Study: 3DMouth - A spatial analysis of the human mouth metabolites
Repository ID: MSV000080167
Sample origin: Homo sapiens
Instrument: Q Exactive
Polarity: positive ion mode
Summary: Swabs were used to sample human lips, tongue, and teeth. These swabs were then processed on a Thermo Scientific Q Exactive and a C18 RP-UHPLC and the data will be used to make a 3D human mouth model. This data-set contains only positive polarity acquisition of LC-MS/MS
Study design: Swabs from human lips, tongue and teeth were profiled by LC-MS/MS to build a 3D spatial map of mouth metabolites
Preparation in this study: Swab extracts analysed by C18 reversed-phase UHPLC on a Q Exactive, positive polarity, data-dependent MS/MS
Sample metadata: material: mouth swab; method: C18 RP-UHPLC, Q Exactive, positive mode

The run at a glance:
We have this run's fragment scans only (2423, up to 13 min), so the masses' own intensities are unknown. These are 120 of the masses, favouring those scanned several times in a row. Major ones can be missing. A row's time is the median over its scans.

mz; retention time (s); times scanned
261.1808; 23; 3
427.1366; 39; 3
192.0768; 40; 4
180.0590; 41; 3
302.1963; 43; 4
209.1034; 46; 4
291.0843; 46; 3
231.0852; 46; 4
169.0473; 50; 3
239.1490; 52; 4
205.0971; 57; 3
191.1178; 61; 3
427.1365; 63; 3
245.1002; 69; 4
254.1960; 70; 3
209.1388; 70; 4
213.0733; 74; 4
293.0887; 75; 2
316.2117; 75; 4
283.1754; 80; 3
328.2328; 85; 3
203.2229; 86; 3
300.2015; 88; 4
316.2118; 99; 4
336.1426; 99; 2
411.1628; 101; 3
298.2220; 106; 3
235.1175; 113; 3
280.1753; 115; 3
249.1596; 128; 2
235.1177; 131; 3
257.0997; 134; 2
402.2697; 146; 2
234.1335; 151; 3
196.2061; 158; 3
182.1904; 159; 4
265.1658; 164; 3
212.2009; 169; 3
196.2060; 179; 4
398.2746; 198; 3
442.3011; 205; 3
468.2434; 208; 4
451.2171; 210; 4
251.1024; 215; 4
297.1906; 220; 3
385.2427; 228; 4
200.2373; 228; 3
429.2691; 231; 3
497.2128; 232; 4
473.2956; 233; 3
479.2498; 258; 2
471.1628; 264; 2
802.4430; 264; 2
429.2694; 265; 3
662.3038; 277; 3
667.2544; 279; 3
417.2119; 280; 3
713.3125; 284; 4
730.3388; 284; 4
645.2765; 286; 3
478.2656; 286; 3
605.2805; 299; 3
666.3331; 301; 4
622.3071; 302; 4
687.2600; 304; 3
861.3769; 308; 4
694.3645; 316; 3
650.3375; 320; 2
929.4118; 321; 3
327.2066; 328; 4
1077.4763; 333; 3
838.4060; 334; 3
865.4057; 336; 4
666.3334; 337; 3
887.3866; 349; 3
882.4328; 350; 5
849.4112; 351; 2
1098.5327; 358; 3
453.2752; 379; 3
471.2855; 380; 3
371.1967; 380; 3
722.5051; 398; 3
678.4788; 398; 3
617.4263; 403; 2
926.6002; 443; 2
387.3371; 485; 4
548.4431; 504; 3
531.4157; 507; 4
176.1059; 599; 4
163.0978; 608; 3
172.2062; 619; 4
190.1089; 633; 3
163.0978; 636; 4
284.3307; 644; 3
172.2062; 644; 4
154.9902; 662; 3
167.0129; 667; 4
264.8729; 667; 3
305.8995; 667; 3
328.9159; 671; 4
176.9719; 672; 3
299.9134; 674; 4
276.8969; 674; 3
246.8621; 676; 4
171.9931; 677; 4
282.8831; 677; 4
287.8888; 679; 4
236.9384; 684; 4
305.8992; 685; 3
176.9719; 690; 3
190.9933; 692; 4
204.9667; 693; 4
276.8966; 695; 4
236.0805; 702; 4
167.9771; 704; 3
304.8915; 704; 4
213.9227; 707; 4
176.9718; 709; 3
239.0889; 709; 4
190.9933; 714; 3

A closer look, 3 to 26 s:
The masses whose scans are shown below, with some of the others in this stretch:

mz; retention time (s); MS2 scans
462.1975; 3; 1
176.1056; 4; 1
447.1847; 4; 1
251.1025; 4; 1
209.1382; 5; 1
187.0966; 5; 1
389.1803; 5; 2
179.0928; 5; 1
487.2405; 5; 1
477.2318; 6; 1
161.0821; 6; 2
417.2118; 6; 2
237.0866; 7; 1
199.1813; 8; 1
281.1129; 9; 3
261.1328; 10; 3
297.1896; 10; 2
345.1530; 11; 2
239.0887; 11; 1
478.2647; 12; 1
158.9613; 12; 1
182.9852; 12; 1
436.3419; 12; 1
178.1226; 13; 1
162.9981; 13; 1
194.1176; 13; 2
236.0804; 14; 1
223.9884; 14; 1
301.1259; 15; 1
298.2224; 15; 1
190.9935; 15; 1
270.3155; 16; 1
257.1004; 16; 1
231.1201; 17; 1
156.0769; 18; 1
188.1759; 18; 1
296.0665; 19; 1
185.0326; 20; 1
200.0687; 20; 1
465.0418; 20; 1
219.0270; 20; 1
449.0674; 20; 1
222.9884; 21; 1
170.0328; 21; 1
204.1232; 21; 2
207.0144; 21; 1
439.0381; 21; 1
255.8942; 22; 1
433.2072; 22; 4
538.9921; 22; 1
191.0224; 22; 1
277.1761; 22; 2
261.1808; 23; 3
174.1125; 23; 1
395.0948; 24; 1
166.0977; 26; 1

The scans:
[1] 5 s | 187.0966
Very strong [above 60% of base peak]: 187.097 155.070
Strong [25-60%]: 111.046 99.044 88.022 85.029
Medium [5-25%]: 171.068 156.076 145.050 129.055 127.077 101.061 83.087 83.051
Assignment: Likely formula C9H14O4 ([M+H]+, ion C9H15O4+).
Fragment ions: 83.051 C5H7O+; 83.087 C6H11+; 85.029 C4H5O2+; 99.044 C5H7O2+ (loss of C4H8O2); 101.061 C5H9O2+ (loss of C4H6O2); 111.046 C6H7O2+ (loss of C3H8O2); 127.077 C7H11O2+ (loss of C2H4O2); 129.055 C6H9O3+ (loss of C3H6O); 145.050 C6H9O4+ (loss of C3H6); 187.097 C9H15O4+ (precursor)
Structure candidates for C9H14O4 [M+H]+, most likely first: 16% 4-(1-methoxyethoxy)-2,5-dimethylfuran-3-one, COC(C)OC1=C(C)OC(C)C1=O; 84% none of these

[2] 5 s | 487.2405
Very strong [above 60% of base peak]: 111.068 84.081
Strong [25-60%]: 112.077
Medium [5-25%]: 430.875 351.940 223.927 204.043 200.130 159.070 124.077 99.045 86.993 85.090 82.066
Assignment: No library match. No confident formula. Low-mass fragments fit 112.077 C6H10NO+, 84.081 C5H10N+, 82.066 C5H8N+.

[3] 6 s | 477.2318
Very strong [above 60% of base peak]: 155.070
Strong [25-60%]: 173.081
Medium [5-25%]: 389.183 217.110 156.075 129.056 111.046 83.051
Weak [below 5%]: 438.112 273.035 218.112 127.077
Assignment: Likely formula C22H36O11 ([M+H]+, ion C22H37O11+).
Fragment ions: 83.051 C5H7O+; 111.046 C6H7O2+; 129.056 C6H9O3+; 389.183 C18H29O9+ (loss of C4H8O2)
Structure candidates for C22H36O11 [M+H]+, most likely first: 20% O=C1CCCCC(=O)OCCOCCOC(=O)CCCCC(=O)OCCOCCOCCO1 (in silico); 80% none of these

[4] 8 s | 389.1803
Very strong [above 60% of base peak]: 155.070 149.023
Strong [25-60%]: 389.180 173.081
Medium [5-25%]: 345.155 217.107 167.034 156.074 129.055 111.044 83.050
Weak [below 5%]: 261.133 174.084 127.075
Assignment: [M+H]+ of C18H28O9; best candidate, uncertain: 1,4,7,14,17-pentaoxacyclotricosane-8,13,18,23-tetrone, O=C1CCCCC(=O)OCCOC(=O)CCCCC(=O)OCCOCCO1.
Fragment ions: 83.050 C5H7O+; 111.044 C6H7O2+; 127.075 C7H11O2+; 129.055 C6H9O3+; 149.023 C8H5O3+; 167.034 C8H7O4+; 345.155 C16H25O8+ (loss of C2H4O); 389.180 C18H29O9+ (precursor)
Structure candidates for C18H28O9 [M+H]+, most likely first: 65% 1,4,7,14,17-pentaoxacyclotricosane-8,13,18,23-tetrone, O=C1CCCCC(=O)OCCOC(=O)CCCCC(=O)OCCOCCO1; 35% none of these

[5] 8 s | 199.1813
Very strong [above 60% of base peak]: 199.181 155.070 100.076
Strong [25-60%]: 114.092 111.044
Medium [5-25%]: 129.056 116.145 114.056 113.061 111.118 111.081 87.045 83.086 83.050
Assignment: Tentative composition C11H23N2O+. This scan alone may not settle the call.
Fragment ions: 83.050 C5H7O+; 83.086 C6H11+; 100.076 C5H10NO+ (loss of C6H13N); 111.081 C7H11O+ (loss of C4H12N2); 111.118 C8H15+ (loss of C3H8N2O); 114.092 C6H12NO+ (loss of C5H11N); 199.181 C11H23N2O+ (precursor)

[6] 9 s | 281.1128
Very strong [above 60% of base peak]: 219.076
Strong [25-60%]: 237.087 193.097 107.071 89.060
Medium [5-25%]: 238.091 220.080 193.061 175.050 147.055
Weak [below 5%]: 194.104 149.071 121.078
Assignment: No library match. Formula candidates: C13H17N2O5+, score 0.78. The first would be C13H16N2O5 as [M+H]+. If C13H17N2O5+: assigned ions: 237.087 C11H13N2O4+, 219.076 C11H11N2O3+, 193.097 C10H13N2O2+, 193.061 C9H9N2O3+, 175.050 C9H7N2O2+, 149.071 C8H9N2O+, 147.055 C8H7N2O+, 107.071 C4H11O3+, 89.060 C4H9O2+.

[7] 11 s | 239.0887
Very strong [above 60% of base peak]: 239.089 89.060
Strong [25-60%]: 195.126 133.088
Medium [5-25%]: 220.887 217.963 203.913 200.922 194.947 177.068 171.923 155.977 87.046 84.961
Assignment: [M+Na]+ of C10H16O5; best candidate, uncertain: Lactone G (AA-DEG), O=C1CCCCC(=O)OCCOCCO1. This ion alone may not settle the call.
Fragment ions: 87.046 C4H7O2+; 89.060 C4H9O2+; 239.089 C10H16NaO5+ (precursor)

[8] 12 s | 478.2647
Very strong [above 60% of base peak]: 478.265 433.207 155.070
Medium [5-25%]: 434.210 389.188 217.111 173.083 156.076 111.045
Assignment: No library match. No confident formula. Precursor loses C2H7N to 433.207. Low-mass fragments fit 111.045 C6H7O2+.

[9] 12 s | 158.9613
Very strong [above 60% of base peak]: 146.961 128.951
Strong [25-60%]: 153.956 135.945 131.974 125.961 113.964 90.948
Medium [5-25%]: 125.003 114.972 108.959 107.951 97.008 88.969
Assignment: Reads as salt cluster ion.

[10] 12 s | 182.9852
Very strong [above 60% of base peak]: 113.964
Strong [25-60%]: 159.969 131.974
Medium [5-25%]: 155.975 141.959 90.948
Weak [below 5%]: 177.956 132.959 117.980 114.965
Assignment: Reads as inorganic or metal-containing ion.

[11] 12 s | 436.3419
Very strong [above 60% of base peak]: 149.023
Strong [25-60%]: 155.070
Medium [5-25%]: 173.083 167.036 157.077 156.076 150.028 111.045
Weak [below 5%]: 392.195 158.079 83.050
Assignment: Likely formula C26H42O4 ([M+NH4]+, ion C26H46NO4+). This scan alone may not settle the call.
Fragment ions: 111.045 C6H7O2+; 149.023 C8H5O3+; 167.036 C8H7O4+
Structure candidates for C26H42O4 [M+NH4]+, most likely first: 7% Dinonyl phthalate, CCCCCCCCCOC(=O)c1ccccc1C(=O)OCCCCCCCCC; 3% dinonan-2-yl benzene-1,3-dicarboxylate, CCCCCCCC(C)OC(=O)c1cccc(C(=O)OC(C)CCCCCCC)c1; 90% none of these

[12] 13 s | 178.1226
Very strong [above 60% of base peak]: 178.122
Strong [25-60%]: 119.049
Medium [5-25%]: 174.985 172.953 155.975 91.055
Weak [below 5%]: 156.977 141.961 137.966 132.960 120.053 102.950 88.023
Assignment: Tentative composition C11H16NO+.
Fragment ions: 91.055 C7H7+ (loss of C4H9NO); 119.049 C8H7O+ (loss of C3H9N); 178.122 C11H16NO+ (precursor)

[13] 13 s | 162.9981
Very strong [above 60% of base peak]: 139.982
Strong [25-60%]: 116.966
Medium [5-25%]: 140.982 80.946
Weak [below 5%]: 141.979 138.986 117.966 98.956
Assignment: Reads as inorganic or metal-containing ion.

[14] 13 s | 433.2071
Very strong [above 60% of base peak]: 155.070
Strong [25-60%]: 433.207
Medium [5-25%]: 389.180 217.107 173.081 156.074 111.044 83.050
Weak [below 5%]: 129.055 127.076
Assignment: [M+H]+ of C20H32O10; best candidate, uncertain: 1,4,7,14,17,20-hexaoxacyclohexacosane-8,13,21,26-tetrone, O=C1CCCCC(=O)OCCOCCOC(=O)CCCCC(=O)OCCOCCO1.
Fragment ions: 83.050 C5H7O+; 111.044 C6H7O2+; 127.076 C7H11O2+; 129.055 C6H9O3+; 389.180 C18H29O9+ (loss of C2H4O); 433.207 C20H33O10+ (precursor)
Structure candidates for C20H32O10 [M+H]+, most likely first: 67% 1,4,7,14,17,20-hexaoxacyclohexacosane-8,13,21,26-tetrone, O=C1CCCCC(=O)OCCOCCOC(=O)CCCCC(=O)OCCOCCO1; 33% none of these

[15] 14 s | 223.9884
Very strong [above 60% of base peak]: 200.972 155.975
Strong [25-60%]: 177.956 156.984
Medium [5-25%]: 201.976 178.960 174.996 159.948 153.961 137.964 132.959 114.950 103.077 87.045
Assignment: Reads as inorganic or metal-containing ion.

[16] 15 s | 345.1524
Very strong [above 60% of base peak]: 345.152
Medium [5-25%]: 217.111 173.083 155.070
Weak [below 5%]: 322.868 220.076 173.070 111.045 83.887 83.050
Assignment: Ion formula C14H26NaO8+; adduct and structure open. This ion alone may not settle the call.

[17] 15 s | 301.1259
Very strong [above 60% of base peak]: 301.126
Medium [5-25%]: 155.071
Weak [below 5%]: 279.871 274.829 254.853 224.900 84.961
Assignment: Tentative composition C12H22NaO7+. This scan alone may not settle the call.

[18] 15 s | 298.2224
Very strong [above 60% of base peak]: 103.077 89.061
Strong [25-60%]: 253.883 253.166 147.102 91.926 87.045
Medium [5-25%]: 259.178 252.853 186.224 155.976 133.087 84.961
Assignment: Likely formula C13H28O6 ([M+NH4]+, ion C13H32NO6+).
Fragment ions: 87.045 C4H7O2+; 89.061 C4H9O2+; 103.077 C5H11O2+; 147.102 C7H15O3+; 253.166 C11H25O6+ (loss of C2H7N)

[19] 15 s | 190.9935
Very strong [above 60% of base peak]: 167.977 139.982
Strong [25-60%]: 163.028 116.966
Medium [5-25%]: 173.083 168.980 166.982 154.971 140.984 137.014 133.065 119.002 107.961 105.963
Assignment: Reads as inorganic or metal-containing ion.

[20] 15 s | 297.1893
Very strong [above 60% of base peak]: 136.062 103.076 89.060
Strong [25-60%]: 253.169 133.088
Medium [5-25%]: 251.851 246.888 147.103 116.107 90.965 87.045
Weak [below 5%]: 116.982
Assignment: Likely formula C13H28O7 ([M+H]+, ion C13H29O7+). This scan alone may not settle the call.
Fragment ions: 87.045 C4H7O2+; 89.060 C4H9O2+; 103.076 C5H11O2+; 147.103 C7H15O3+
Structure candidates for C13H28O7 [M+H]+, most likely first: 40% hexaethylene glycol monomethyl ether, COCCOCCOCCOCCOCCOCCO; 60% none of these

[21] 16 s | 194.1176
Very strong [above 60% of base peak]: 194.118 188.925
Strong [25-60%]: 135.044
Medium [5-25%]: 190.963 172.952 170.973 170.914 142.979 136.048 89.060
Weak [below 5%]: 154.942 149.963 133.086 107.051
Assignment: Ion formula C11H16NO2+; adduct and structure open.

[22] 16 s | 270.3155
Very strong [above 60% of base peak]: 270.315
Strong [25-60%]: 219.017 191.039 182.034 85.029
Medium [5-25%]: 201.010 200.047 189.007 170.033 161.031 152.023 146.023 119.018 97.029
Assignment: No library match. No confident formula.

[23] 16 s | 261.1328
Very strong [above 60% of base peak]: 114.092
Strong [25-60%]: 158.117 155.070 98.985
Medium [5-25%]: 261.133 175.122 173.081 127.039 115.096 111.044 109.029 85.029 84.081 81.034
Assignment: Tentative composition C12H21O6+. This scan alone may not settle the call. Some main peaks are unassigned, so the spectrum may be mixed.

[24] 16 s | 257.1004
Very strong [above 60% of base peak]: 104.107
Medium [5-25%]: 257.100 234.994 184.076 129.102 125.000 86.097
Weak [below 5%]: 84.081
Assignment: Ion formula C10H18NaO6+; adduct and structure open. This ion alone may not settle the call. Some main peaks are unassigned, so the spectrum may be mixed.

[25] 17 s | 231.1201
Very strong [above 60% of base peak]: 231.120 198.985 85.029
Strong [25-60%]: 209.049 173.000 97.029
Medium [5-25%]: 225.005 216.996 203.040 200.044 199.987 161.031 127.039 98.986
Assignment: Tentative composition C9H20NaO5+. This scan alone may not settle the call. Some main peaks are unassigned, so the spectrum may be mixed.

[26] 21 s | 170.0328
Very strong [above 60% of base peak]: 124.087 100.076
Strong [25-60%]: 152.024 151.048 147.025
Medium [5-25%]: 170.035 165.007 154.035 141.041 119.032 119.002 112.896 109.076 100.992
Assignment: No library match. No confident formula. Precursor loses H2O to 152.024.

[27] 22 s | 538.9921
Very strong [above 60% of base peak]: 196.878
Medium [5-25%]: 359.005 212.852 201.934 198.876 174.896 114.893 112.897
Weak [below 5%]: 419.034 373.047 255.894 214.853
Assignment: Reads as inorganic or metal-containing ion.

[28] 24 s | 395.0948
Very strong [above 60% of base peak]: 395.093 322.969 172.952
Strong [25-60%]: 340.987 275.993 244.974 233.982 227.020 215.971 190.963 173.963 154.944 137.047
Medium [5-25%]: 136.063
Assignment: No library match. No confident formula.

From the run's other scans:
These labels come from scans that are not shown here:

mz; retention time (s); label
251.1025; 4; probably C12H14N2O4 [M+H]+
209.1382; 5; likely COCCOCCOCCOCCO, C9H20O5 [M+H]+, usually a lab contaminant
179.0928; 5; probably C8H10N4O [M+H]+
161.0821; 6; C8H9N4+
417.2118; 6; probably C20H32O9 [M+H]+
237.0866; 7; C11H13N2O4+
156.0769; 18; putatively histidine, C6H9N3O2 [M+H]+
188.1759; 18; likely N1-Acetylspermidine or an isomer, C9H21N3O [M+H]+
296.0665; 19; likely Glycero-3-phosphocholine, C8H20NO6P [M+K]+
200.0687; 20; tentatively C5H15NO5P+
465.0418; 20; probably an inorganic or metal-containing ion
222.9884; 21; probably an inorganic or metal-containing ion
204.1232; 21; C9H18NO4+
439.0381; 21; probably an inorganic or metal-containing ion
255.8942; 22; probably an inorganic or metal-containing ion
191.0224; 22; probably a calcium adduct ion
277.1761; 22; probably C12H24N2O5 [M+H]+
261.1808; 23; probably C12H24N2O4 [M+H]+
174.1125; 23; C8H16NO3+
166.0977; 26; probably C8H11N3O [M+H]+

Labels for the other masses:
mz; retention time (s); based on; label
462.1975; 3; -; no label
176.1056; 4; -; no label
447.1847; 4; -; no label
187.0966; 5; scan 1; probably C9H14O4 [M+H]+
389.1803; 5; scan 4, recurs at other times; tentatively 1,4,7,14,17-pentaoxacyclotricosane-8,13,18,23-tetrone, C18H28O9 [M+H]+, usually a lab contaminant (perhaps background, or a peak's tail)
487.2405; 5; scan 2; no label
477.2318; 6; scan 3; probably C22H36O11 [M+H]+
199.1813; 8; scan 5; tentatively C11H23N2O+
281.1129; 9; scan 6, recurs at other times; no label (perhaps background, or a peak's tail)
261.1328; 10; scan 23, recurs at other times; tentatively C12H21O6+ (the spectrum may be mixed) (perhaps background, or a peak's tail)
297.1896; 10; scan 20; probably C13H28O7 [M+H]+
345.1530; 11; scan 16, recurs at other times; probably C14H26NaO8+ (perhaps background, or a peak's tail)
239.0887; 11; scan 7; tentatively Lactone G (AA-DEG), C10H16O5 [M+Na]+, usually a lab contaminant
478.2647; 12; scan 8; no label
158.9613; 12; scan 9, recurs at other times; probably a salt cluster ion (perhaps background, or a peak's tail)
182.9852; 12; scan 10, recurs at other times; probably an inorganic or metal-containing ion (perhaps background, or a peak's tail)
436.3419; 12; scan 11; probably C26H42O4 [M+NH4]+
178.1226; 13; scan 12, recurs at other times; tentatively C11H16NO+ (perhaps background, or a peak's tail)
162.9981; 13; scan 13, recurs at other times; probably an inorganic or metal-containing ion (perhaps background, or a peak's tail)
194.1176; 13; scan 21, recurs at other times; probably C11H16NO2+ (perhaps background, or a peak's tail)
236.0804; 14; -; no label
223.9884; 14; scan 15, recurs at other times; probably an inorganic or metal-containing ion (perhaps background, or a peak's tail)
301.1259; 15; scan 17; tentatively C12H22NaO7+
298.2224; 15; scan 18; probably C13H28O6 [M+NH4]+
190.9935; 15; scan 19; probably an inorganic or metal-containing ion
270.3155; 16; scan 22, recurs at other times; no label (perhaps background, or a peak's tail)
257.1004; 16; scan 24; probably C10H18NaO6+ (the spectrum may be mixed)
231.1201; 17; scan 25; tentatively C9H20NaO5+ (the spectrum may be mixed)
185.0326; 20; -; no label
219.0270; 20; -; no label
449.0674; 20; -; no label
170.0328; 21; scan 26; no label
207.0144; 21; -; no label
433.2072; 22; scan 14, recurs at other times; tentatively 1,4,7,14,17,20-hexaoxacyclohexacosane-8,13,21,26-tetrone, C20H32O10 [M+H]+, usually a lab contaminant (perhaps background, or a peak's tail)
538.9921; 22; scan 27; probably an inorganic or metal-containing ion
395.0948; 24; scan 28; no label